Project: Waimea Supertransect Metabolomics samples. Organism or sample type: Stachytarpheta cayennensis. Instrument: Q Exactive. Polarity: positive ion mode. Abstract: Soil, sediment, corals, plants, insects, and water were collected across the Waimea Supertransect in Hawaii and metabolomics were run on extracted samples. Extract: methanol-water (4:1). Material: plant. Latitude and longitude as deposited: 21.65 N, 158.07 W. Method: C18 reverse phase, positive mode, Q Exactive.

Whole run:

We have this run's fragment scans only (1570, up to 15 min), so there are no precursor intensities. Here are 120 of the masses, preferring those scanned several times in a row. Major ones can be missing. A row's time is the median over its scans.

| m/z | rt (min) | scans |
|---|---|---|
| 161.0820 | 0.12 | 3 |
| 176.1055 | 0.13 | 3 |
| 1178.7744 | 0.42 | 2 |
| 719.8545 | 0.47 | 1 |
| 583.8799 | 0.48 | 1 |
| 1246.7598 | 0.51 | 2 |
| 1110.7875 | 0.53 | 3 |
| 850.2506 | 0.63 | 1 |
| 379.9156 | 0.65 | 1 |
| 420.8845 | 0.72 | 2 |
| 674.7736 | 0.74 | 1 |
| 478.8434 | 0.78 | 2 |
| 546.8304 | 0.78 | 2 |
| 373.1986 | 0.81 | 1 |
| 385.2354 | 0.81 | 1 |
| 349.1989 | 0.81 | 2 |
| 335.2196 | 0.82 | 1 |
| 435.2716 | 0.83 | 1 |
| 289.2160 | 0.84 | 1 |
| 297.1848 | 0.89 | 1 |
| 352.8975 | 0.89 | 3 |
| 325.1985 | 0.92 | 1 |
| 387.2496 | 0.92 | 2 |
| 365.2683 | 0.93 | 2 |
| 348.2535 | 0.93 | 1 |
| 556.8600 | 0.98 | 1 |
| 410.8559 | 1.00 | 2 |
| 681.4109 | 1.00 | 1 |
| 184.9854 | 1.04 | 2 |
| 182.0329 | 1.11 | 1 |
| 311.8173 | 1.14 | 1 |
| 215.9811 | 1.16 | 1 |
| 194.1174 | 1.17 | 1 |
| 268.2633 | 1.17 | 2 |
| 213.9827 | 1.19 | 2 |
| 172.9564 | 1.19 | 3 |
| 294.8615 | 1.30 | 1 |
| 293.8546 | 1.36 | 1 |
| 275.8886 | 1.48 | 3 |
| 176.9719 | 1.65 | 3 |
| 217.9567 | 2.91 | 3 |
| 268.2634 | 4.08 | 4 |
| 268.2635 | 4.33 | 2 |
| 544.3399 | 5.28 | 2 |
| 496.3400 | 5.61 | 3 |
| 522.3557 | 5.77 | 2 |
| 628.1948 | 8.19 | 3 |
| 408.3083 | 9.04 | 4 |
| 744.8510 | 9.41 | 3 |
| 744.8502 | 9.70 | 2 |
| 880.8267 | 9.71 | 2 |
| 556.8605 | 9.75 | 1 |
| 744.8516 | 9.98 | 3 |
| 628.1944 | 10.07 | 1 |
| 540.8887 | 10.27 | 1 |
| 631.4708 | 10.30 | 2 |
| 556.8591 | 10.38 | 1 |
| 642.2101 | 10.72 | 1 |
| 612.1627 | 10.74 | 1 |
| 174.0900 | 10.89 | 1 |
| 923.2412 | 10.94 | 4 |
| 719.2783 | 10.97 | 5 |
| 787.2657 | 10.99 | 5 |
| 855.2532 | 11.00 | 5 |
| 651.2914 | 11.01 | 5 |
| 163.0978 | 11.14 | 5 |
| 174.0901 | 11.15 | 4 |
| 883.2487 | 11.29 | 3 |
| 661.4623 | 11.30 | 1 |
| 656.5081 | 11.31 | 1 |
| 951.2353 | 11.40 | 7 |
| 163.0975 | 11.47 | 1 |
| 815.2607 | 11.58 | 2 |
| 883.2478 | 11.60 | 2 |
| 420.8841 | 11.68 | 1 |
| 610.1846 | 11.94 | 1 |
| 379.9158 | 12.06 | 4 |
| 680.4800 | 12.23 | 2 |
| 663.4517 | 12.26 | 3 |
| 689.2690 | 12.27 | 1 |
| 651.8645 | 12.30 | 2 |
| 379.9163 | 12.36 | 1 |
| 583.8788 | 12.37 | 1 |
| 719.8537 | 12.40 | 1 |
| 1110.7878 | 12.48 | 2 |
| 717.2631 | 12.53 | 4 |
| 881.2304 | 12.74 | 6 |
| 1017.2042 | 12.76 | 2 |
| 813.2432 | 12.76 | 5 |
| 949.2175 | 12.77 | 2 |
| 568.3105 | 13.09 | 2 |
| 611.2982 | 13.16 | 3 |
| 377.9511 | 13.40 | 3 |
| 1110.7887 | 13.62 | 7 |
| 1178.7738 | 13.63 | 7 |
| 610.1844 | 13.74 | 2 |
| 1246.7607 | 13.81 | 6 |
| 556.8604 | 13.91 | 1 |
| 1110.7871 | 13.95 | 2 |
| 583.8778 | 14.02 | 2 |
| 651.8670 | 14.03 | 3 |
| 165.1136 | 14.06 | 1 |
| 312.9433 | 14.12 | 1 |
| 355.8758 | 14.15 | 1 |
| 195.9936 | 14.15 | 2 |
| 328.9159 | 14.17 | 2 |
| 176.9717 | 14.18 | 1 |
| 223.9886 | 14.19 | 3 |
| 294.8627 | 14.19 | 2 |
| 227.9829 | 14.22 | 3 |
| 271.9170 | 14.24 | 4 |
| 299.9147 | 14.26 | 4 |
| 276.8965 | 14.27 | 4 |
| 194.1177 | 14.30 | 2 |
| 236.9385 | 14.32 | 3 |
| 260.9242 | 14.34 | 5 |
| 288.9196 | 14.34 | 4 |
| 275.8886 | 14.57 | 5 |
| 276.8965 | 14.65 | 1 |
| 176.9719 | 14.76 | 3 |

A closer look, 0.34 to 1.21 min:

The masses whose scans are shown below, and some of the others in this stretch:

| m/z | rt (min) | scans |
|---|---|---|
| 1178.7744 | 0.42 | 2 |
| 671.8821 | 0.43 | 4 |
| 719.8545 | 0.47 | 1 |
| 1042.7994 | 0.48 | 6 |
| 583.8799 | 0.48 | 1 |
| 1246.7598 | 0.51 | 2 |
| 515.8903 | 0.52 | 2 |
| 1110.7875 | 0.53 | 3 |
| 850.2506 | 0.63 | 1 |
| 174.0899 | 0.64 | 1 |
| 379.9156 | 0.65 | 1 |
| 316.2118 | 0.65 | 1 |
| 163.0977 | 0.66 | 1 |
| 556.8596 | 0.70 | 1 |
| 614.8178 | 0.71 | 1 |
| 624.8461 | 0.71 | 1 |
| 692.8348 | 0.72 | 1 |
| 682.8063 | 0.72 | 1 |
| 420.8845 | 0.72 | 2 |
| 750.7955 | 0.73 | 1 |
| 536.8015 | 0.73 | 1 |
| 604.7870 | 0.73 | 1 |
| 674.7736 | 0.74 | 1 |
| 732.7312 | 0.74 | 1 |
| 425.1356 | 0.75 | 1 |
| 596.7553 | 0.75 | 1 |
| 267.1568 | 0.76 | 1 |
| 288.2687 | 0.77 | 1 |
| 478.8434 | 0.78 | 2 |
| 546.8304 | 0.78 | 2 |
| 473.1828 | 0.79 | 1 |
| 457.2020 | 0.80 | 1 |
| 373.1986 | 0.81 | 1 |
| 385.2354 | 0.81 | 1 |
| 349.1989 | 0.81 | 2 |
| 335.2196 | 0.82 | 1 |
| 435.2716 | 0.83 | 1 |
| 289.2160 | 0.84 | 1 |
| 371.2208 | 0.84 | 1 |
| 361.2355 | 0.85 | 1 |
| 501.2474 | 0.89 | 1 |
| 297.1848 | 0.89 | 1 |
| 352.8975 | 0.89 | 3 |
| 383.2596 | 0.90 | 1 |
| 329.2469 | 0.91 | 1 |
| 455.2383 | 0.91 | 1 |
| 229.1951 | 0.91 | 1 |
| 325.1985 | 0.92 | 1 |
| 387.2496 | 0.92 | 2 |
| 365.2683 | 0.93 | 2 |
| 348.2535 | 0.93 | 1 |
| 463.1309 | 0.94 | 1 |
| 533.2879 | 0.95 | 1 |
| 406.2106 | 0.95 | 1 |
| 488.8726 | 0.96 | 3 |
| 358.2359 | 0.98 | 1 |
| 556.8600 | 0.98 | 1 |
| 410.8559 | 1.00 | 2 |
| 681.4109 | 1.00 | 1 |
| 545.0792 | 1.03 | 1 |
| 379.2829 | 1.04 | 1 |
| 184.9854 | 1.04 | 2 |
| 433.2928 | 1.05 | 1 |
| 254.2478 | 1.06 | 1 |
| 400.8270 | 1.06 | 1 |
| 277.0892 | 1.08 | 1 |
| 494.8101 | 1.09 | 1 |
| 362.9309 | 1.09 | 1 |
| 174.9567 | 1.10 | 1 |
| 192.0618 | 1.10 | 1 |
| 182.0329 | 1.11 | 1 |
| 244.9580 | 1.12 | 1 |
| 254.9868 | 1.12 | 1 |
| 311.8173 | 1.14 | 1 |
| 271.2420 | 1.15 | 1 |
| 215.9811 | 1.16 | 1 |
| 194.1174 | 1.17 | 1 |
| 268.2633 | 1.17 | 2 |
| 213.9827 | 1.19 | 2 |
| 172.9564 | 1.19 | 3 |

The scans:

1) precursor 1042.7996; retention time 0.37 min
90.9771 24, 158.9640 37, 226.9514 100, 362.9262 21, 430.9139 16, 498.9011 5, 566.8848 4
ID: Reads as salt cluster ion.

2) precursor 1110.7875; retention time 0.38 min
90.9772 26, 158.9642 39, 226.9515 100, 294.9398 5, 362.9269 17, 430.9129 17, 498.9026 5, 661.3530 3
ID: Reads as salt cluster ion.

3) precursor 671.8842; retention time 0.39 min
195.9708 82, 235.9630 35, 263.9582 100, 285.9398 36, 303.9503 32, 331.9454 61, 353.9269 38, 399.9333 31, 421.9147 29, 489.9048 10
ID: Reads as inorganic or metal-containing ion.

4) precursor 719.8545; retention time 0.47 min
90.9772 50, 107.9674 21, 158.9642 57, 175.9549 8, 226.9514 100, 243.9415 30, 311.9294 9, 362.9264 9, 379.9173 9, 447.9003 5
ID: Likely salt cluster ion: C9H9NO21Na11+.

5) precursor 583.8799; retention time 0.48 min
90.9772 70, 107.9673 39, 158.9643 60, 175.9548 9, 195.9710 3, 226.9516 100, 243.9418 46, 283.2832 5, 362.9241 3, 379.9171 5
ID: Reads as inorganic or metal-containing ion.

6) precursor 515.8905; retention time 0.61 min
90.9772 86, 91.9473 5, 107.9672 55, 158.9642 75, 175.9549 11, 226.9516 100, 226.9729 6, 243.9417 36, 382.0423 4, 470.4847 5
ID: Reads as inorganic or metal-containing ion.

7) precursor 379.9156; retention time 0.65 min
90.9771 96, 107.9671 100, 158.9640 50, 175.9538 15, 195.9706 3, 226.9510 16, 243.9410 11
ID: Reads as inorganic or metal-containing ion.

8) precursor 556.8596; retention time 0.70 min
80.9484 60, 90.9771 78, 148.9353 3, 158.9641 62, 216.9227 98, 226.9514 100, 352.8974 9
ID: Reads as inorganic or metal-containing ion.

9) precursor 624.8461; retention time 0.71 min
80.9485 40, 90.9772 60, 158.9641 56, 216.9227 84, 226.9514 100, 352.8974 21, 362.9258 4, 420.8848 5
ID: Reads as inorganic or metal-containing ion.

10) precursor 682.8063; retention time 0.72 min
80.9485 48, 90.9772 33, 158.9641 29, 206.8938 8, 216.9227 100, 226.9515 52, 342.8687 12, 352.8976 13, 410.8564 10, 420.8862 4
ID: Reads as inorganic or metal-containing ion.

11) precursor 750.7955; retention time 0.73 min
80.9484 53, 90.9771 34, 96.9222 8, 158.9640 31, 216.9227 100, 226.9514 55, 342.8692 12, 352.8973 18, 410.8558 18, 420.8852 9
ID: Likely salt cluster ion: C9H9O18Cl2Na12+.

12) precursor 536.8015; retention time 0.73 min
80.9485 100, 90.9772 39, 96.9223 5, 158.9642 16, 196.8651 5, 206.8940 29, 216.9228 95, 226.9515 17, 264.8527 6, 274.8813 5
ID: Reads as inorganic or metal-containing ion.

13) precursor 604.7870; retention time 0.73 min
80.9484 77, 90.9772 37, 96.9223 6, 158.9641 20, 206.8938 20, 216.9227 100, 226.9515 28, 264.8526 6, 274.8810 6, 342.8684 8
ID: Reads as inorganic or metal-containing ion.

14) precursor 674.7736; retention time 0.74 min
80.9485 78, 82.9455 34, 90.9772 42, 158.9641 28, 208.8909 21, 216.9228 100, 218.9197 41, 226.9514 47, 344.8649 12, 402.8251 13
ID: Reads as inorganic or metal-containing ion.

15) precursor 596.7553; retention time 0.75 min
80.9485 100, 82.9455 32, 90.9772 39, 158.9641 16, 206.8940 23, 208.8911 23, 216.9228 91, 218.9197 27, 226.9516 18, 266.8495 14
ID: Reads as inorganic or metal-containing ion.

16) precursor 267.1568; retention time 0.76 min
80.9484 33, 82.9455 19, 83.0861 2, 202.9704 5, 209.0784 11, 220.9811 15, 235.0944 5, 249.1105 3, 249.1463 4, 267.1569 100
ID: Neutral losses: H2O to 249.1463.

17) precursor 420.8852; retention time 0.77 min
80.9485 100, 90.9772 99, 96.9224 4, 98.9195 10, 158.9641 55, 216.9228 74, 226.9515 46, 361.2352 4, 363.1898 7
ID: Reads as inorganic or metal-containing ion.

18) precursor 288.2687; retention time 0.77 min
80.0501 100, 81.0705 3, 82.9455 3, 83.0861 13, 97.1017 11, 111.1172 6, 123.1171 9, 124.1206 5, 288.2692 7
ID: Best ion formula, uncertain: C20H34N+.
Possible structures for C20H33N [M+H]+ (probability):
2,4-bis(2-cyclohexylethyl)-1H-pyrrole, c1[nH]c(CCC2CCCCC2)cc1CCC1CCCCC1 (0.10)
CC1CCC(C2CCC(C3CCC(C#N)CC3)CC2)CC1 (0.09)
CCCC=CC1CCC(CCC2CCC(C#N)CC2)CC1 (0.04)
not listed (0.77)
Assigned peaks:
80.0501 C5H6N+
83.0861 C6H11+
97.1017 C7H13+ (loss of C13H21N)
111.1172 C8H15+ (loss of C12H19N)
123.1171 C9H15+ (loss of C11H19N)
288.2692 C20H34N+ (precursor)

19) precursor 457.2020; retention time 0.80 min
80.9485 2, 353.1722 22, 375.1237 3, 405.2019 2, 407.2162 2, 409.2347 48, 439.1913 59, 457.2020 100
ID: No confident match or formula.

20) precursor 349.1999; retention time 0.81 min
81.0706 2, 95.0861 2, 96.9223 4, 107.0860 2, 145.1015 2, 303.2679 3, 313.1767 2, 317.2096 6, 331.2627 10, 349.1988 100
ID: Ion C18H30NaO5+, likely [M+Na]+ of C18H30O5; structure open.

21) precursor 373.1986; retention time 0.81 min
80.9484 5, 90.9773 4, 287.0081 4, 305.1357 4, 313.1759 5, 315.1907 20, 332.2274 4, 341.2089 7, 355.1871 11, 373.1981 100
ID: Ion C20H30NaO5+, likely [M+Na]+ of C20H30O5; structure open.

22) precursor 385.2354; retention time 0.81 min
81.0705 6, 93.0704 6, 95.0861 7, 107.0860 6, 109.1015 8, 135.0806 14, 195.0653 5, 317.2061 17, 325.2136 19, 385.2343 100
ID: Best ion formula, uncertain: C22H34NaO4+. Likely class: Prenol lipids.
Assigned peaks:
81.0705 C6H9+
93.0704 C7H9+
95.0861 C7H11+
107.0860 C8H11+
109.1015 C8H13+
135.0806 C9H11O+
195.0653 C10H11O4+ (loss of C12H23Na)
325.2136 C20H30NaO2+ (loss of C2H4O2)
385.2343 C22H34NaO4+ (precursor)

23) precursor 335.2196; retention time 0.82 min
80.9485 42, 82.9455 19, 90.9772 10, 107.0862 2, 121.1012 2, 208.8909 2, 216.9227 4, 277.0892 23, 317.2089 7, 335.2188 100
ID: Best ion formula, uncertain: C18H32NaO4+. This spectrum alone may not be enough to confirm it.

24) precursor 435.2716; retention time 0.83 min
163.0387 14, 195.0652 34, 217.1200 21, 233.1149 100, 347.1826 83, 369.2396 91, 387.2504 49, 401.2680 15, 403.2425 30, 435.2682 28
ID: Best ion formula, uncertain: C23H40NaO6+.
Possible structures for C23H40O6 [M+Na]+ (probability):
Mexiprostil, CCCCC(C)(OC)C(O)C=CC1C(O)CC(=O)C1CCCCCCC(=O)OC (0.40)
3-methoxy Limaprost, CCCCC(C)CC(O)C=CC1C(O)CC(=O)C1CCCCC(CC(=O)O)OC (0.05)
not listed (0.55)
Assigned peaks:
163.0387 C9H7O3+
195.0652 C10H11O4+
217.1200 C12H18NaO2+
233.1149 C12H18NaO3+
347.1826 C18H28NaO5+ (loss of C5H12O)
387.2504 C22H36NaO4+ (loss of CH4O2)
435.2682 C23H40NaO6+ (precursor)

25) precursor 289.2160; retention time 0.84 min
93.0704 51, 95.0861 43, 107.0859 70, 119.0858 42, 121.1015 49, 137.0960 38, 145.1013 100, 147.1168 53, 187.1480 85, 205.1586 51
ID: Ion formula C19H29O2+; adduct and structure open.
Assigned peaks:
93.0704 C7H9+ (loss of C12H20O2)
95.0861 C7H11+ (loss of C12H18O2)
107.0859 C8H11+ (loss of C11H18O2)
119.0858 C9H11+ (loss of C10H18O2)
121.1015 C9H13+ (loss of C10H16O2)
137.0960 C9H13O+ (loss of C10H16O)
145.1013 C11H13+ (loss of C8H16O2)
147.1168 C11H15+ (loss of C8H14O2)
187.1480 C14H19+ (loss of C5H10O2)
205.1586 C14H21O+ (loss of C5H8O)

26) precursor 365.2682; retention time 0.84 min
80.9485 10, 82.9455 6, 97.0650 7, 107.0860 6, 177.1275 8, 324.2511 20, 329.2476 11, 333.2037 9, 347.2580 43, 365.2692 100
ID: Ion formula C22H37O4+; adduct and structure open.
Assigned peaks:
97.0650 C6H9O+
107.0860 C8H11+
177.1275 C12H17O+ (loss of C10H20O3)
329.2476 C22H33O2+ (loss of 2 H2O)
347.2580 C22H35O3+ (loss of H2O)
365.2692 C22H37O4+ (precursor)

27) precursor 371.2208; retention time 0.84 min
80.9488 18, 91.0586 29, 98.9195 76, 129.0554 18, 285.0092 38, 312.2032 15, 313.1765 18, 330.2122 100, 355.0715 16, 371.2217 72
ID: No annotation.

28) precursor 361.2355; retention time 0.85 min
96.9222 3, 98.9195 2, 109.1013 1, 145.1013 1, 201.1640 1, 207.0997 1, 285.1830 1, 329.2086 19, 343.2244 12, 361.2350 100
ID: Ion C20H34NaO4+, likely [M+Na]+ of C20H34O4; structure open.
Assigned peaks:
207.0997 C10H16NaO3+ (loss of C10H18O)
329.2086 C19H30NaO3+ (loss of CH4O)
343.2244 C20H32NaO3+ (loss of H2O)
361.2350 C20H34NaO4+ (precursor)

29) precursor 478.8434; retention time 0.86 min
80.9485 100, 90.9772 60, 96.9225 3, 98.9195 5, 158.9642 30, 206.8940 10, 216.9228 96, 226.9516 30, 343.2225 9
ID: Reads as inorganic or metal-containing ion.

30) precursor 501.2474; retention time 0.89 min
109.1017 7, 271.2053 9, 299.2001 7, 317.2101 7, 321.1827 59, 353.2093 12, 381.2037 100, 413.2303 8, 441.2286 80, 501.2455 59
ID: Ion C26H38NaO8+, likely [M+Na]+ of C26H38O8; structure open.
Assigned peaks:
109.1017 C8H13+
299.2001 C18H28NaO2+
317.2101 C18H30NaO3+ (loss of C8H8O5)
321.1827 C20H26NaO2+ (loss of C6H12O6)
353.2093 C21H30NaO3+ (loss of C5H8O5)
381.2037 C22H30NaO4+ (loss of C4H8O4)
413.2303 C23H34NaO5+ (loss of C3H4O3)
441.2286 C26H33O6+
501.2455 C26H38NaO8+ (precursor)

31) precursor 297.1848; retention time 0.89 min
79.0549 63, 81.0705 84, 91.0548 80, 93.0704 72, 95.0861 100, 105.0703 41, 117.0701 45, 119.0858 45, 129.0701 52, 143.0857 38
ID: Ion formula C20H25O2+; adduct and structure open.
Assigned peaks:
79.0549 C6H7+
81.0705 C6H9+
91.0548 C7H7+
93.0704 C7H9+
95.0861 C7H11+
105.0703 C8H9+ (loss of C12H16O2)
117.0701 C9H9+ (loss of C11H16O2)
119.0858 C9H11+ (loss of C11H14O2)
129.0701 C10H9+ (loss of C10H16O2)
143.0857 C11H11+ (loss of C9H14O2)

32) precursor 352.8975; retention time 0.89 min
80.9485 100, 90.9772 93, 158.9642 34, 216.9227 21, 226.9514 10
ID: Reads as inorganic or metal-containing ion.

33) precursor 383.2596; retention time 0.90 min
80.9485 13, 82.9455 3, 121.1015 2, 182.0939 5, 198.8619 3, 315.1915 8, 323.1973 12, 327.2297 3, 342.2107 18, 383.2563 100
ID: Not annotated.

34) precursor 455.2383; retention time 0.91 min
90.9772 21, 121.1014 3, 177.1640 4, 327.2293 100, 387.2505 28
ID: Ranked ion formulas (unconfirmed): C22H35N2O8+ 0.48.

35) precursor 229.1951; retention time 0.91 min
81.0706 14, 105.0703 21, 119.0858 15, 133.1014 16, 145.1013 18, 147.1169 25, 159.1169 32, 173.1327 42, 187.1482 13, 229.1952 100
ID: Ion formula C17H25+; adduct and structure open.
Assigned peaks:
81.0706 C6H9+ (loss of C11H16)
105.0703 C8H9+ (loss of C9H16)
119.0858 C9H11+ (loss of C8H14)
133.1014 C10H13+ (loss of C7H12)
145.1013 C11H13+ (loss of C6H12)
147.1169 C11H15+ (loss of C6H10)
159.1169 C12H15+ (loss of C5H10)
173.1327 C13H17+ (loss of C4H8)
187.1482 C14H19+ (loss of C3H6)
229.1952 C17H25+ (precursor)

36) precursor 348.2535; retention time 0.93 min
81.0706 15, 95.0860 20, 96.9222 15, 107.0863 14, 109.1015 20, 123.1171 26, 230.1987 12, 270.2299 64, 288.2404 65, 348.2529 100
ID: Best ion formula, uncertain: C21H34NO3+.

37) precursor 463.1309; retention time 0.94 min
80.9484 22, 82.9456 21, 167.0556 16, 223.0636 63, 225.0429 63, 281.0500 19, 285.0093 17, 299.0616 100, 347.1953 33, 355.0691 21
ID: Unknown.

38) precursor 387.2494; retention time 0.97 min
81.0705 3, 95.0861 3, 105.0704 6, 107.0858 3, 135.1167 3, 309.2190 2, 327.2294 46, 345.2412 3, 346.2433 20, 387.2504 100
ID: Ion C22H36NaO4+, likely [M+Na]+ of C22H36O4; structure open.
Assigned peaks:
81.0705 C6H9+
95.0861 C7H11+
105.0704 C8H9+
107.0858 C8H11+
135.1167 C10H15+
309.2190 C20H30NaO+ (loss of C2H6O3)
327.2294 C20H32NaO2+ (loss of C2H4O2)
345.2412 C20H34NaO3+ (loss of C2H2O)
387.2504 C22H36NaO4+ (precursor)

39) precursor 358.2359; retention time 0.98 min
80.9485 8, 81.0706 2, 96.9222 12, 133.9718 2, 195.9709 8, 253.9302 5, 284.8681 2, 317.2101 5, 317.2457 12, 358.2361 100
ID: Unknown.

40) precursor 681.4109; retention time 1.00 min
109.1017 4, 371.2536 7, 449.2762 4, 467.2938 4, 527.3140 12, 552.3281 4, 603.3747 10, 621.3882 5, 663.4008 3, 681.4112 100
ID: Best ion formula, uncertain: C42H58NaO6+. This spectrum alone may not be enough to confirm it.

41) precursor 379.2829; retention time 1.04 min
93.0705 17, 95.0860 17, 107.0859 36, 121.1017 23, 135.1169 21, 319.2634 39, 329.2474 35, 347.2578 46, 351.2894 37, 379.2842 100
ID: Best ion formula, uncertain: C23H39O4+.
Assigned peaks:
93.0705 C7H9+
95.0860 C7H11+
107.0859 C8H11+
121.1017 C9H13+
135.1169 C10H15+
319.2634 C21H35O2+ (loss of C2H4O2)
329.2474 C22H33O2+
347.2578 C22H35O3+ (loss of CH4O)
351.2894 C22H39O3+ (loss of CO)
379.2842 C23H39O4+ (precursor)

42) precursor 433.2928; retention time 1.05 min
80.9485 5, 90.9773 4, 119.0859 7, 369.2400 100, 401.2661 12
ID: Ion C24H42NaO5+, likely [M+Na]+ of C24H42O5; structure open. This ion alone may not settle the call.
Assigned peaks:
119.0859 C9H11+
401.2661 C23H38NaO4+ (loss of CH4O)

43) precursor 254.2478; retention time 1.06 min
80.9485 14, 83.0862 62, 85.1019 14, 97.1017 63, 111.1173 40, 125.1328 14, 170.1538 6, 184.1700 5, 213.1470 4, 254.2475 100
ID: Ion formula C16H32NO+; adduct and structure open.
Assigned peaks:
83.0862 C6H11+ (loss of C10H21NO)
85.1019 C6H13+ (loss of C10H19NO)
97.1017 C7H13+ (loss of C9H19NO)
111.1173 C8H15+ (loss of C8H17NO)
125.1328 C9H17+ (loss of C7H15NO)
170.1538 C10H20NO+ (loss of C6H12)
184.1700 C11H22NO+ (loss of C5H10)
254.2475 C16H32NO+ (precursor)

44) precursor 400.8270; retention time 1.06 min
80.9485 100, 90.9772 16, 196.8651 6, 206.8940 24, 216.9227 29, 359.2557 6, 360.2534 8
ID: Reads as inorganic or metal-containing ion.

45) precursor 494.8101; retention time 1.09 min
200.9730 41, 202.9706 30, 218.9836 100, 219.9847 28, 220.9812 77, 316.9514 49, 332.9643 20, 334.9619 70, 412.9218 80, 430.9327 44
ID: Reads as inorganic or metal-containing ion.

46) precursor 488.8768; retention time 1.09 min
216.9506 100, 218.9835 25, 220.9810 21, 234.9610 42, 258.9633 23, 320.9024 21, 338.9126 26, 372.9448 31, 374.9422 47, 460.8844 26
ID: Reads as inorganic or metal-containing ion.

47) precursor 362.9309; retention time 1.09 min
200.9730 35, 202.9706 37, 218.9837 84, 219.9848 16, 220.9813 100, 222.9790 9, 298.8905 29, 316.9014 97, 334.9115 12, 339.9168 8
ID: Reads as inorganic or metal-containing ion.

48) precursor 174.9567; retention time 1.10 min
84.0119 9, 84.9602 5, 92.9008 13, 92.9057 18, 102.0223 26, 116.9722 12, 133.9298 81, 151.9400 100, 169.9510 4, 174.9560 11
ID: Reads as inorganic or metal-containing ion.

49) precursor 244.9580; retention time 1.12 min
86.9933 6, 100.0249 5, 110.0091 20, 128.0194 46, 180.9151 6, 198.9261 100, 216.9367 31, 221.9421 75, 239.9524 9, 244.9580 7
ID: Reads as inorganic or metal-containing ion.

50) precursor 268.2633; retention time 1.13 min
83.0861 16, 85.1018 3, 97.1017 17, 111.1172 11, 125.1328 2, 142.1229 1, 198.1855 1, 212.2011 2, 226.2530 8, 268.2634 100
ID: Ion C17H34NO+, likely [M+H]+ of C17H33NO; structure open.
Assigned peaks:
83.0861 C6H11+ (loss of C11H23NO)
85.1018 C6H13+ (loss of C11H21NO)
97.1017 C7H13+ (loss of C10H21NO)
111.1172 C8H15+ (loss of C9H19NO)
125.1328 C9H17+ (loss of C8H17NO)
142.1229 C8H16NO+ (loss of C9H18)
198.1855 C12H24NO+ (loss of C5H10)
212.2011 C13H26NO+ (loss of C4H8)
226.2530 C15H32N+ (loss of C2H2O)
268.2634 C17H34NO+ (precursor)

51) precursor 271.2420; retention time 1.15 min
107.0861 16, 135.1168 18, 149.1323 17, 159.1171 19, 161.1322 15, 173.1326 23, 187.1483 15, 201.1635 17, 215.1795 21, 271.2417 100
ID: Ion formula C20H31+; adduct and structure open.
Assigned peaks:
107.0861 C8H11+ (loss of C12H20)
135.1168 C10H15+ (loss of C10H16)
149.1323 C11H17+ (loss of C9H14)
159.1171 C12H15+ (loss of C8H16)
161.1322 C12H17+ (loss of C8H14)
173.1326 C13H17+ (loss of C7H14)
187.1483 C14H19+ (loss of C6H12)
215.1795 C16H23+ (loss of C4H8)
271.2417 C20H31+ (precursor)

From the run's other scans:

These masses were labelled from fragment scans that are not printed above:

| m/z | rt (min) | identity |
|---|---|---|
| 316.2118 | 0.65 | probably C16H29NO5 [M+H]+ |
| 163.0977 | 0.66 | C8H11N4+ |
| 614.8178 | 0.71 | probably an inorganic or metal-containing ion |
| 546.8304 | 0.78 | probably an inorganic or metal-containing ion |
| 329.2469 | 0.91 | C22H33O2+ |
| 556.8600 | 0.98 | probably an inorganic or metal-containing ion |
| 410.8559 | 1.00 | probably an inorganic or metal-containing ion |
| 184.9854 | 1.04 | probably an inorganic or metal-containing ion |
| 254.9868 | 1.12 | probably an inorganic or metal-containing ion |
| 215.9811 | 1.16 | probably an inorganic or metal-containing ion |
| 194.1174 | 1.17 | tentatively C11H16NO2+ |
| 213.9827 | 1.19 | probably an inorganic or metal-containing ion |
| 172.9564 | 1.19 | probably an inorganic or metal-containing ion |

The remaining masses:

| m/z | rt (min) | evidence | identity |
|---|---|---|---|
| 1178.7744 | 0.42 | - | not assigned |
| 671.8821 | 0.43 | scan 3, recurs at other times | probably an inorganic or metal-containing ion (perhaps background, or a peak's tail) |
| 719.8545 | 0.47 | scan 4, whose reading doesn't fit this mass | not assigned |
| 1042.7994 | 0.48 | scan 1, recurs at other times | probably a salt cluster ion (perhaps background, or a peak's tail) |
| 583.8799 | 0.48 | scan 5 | probably an inorganic or metal-containing ion |
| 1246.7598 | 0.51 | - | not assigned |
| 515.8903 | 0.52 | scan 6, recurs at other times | probably an inorganic or metal-containing ion (perhaps background, or a peak's tail) |
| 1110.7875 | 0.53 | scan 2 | probably a salt cluster ion |
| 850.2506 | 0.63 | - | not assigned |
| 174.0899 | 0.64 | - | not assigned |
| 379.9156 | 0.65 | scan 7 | probably an inorganic or metal-containing ion |
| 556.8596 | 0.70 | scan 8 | probably an inorganic or metal-containing ion |
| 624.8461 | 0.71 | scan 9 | probably an inorganic or metal-containing ion |
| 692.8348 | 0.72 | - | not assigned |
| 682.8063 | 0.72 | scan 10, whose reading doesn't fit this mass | not assigned |
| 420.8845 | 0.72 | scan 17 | probably an inorganic or metal-containing ion |
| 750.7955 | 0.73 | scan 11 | probably a salt cluster ion |
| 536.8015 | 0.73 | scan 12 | probably an inorganic or metal-containing ion |
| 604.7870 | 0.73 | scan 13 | probably an inorganic or metal-containing ion |
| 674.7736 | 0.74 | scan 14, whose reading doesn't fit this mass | not assigned |
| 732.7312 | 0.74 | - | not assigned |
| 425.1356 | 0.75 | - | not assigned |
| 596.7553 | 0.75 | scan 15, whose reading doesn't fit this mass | not assigned |
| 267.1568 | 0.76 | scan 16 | not assigned |
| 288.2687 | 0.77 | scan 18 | tentatively C20H34N+ |
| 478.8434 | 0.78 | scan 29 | probably an inorganic or metal-containing ion |
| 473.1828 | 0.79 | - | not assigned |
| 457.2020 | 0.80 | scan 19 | not assigned |
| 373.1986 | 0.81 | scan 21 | probably C20H30O5 [M+Na]+ |
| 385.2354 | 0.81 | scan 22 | tentatively C22H34NaO4+ |
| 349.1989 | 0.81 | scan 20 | probably C18H30O5 [M+Na]+ |
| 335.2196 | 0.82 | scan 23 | tentatively C18H32NaO4+ |
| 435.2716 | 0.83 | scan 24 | tentatively C23H40NaO6+ |
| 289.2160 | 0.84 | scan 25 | C19H29O2+ |
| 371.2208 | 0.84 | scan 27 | not assigned |
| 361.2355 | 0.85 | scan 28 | probably C20H34O4 [M+Na]+ |
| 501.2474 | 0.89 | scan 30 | probably C26H38O8 [M+Na]+ |
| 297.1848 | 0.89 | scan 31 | C20H25O2+ |
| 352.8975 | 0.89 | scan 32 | probably an inorganic or metal-containing ion |
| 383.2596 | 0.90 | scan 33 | not assigned |
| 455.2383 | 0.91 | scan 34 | not assigned |
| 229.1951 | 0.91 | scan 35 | C17H25+ |
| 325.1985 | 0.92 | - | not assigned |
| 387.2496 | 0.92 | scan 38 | probably C22H36O4 [M+Na]+ |
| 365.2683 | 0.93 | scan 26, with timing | probably [M+H]+ of the molecule that gives 387.2496 (C22H36O4) |
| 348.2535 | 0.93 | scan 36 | tentatively C21H34NO3+ |
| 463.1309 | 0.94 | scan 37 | not assigned |
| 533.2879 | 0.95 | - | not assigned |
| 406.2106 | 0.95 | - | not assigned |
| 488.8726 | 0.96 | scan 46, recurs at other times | probably an inorganic or metal-containing ion (perhaps background, or a peak's tail) |
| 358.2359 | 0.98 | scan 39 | not assigned |
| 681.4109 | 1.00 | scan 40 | tentatively C42H58NaO6+ |
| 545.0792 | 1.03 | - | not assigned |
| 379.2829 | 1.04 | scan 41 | tentatively C23H39O4+ |
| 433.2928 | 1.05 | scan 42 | probably C24H42O5 [M+Na]+ |
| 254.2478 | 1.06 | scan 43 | C16H32NO+ |
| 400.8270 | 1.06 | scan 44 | probably an inorganic or metal-containing ion |
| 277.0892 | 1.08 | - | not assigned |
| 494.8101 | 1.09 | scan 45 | probably an inorganic or metal-containing ion |
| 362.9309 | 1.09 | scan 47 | probably an inorganic or metal-containing ion |
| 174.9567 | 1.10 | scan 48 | probably an inorganic or metal-containing ion |
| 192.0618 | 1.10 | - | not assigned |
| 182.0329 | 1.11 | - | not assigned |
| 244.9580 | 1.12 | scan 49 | probably an inorganic or metal-containing ion |
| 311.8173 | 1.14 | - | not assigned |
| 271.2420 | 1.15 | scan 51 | C20H31+ |
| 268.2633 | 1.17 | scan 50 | probably C17H33NO [M+H]+ |

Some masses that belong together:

- At 0.92 min, 2 masses probably come from one molecule, C22H36O4: 387.2496 [M+Na]+ and 365.2683 [M+H]+.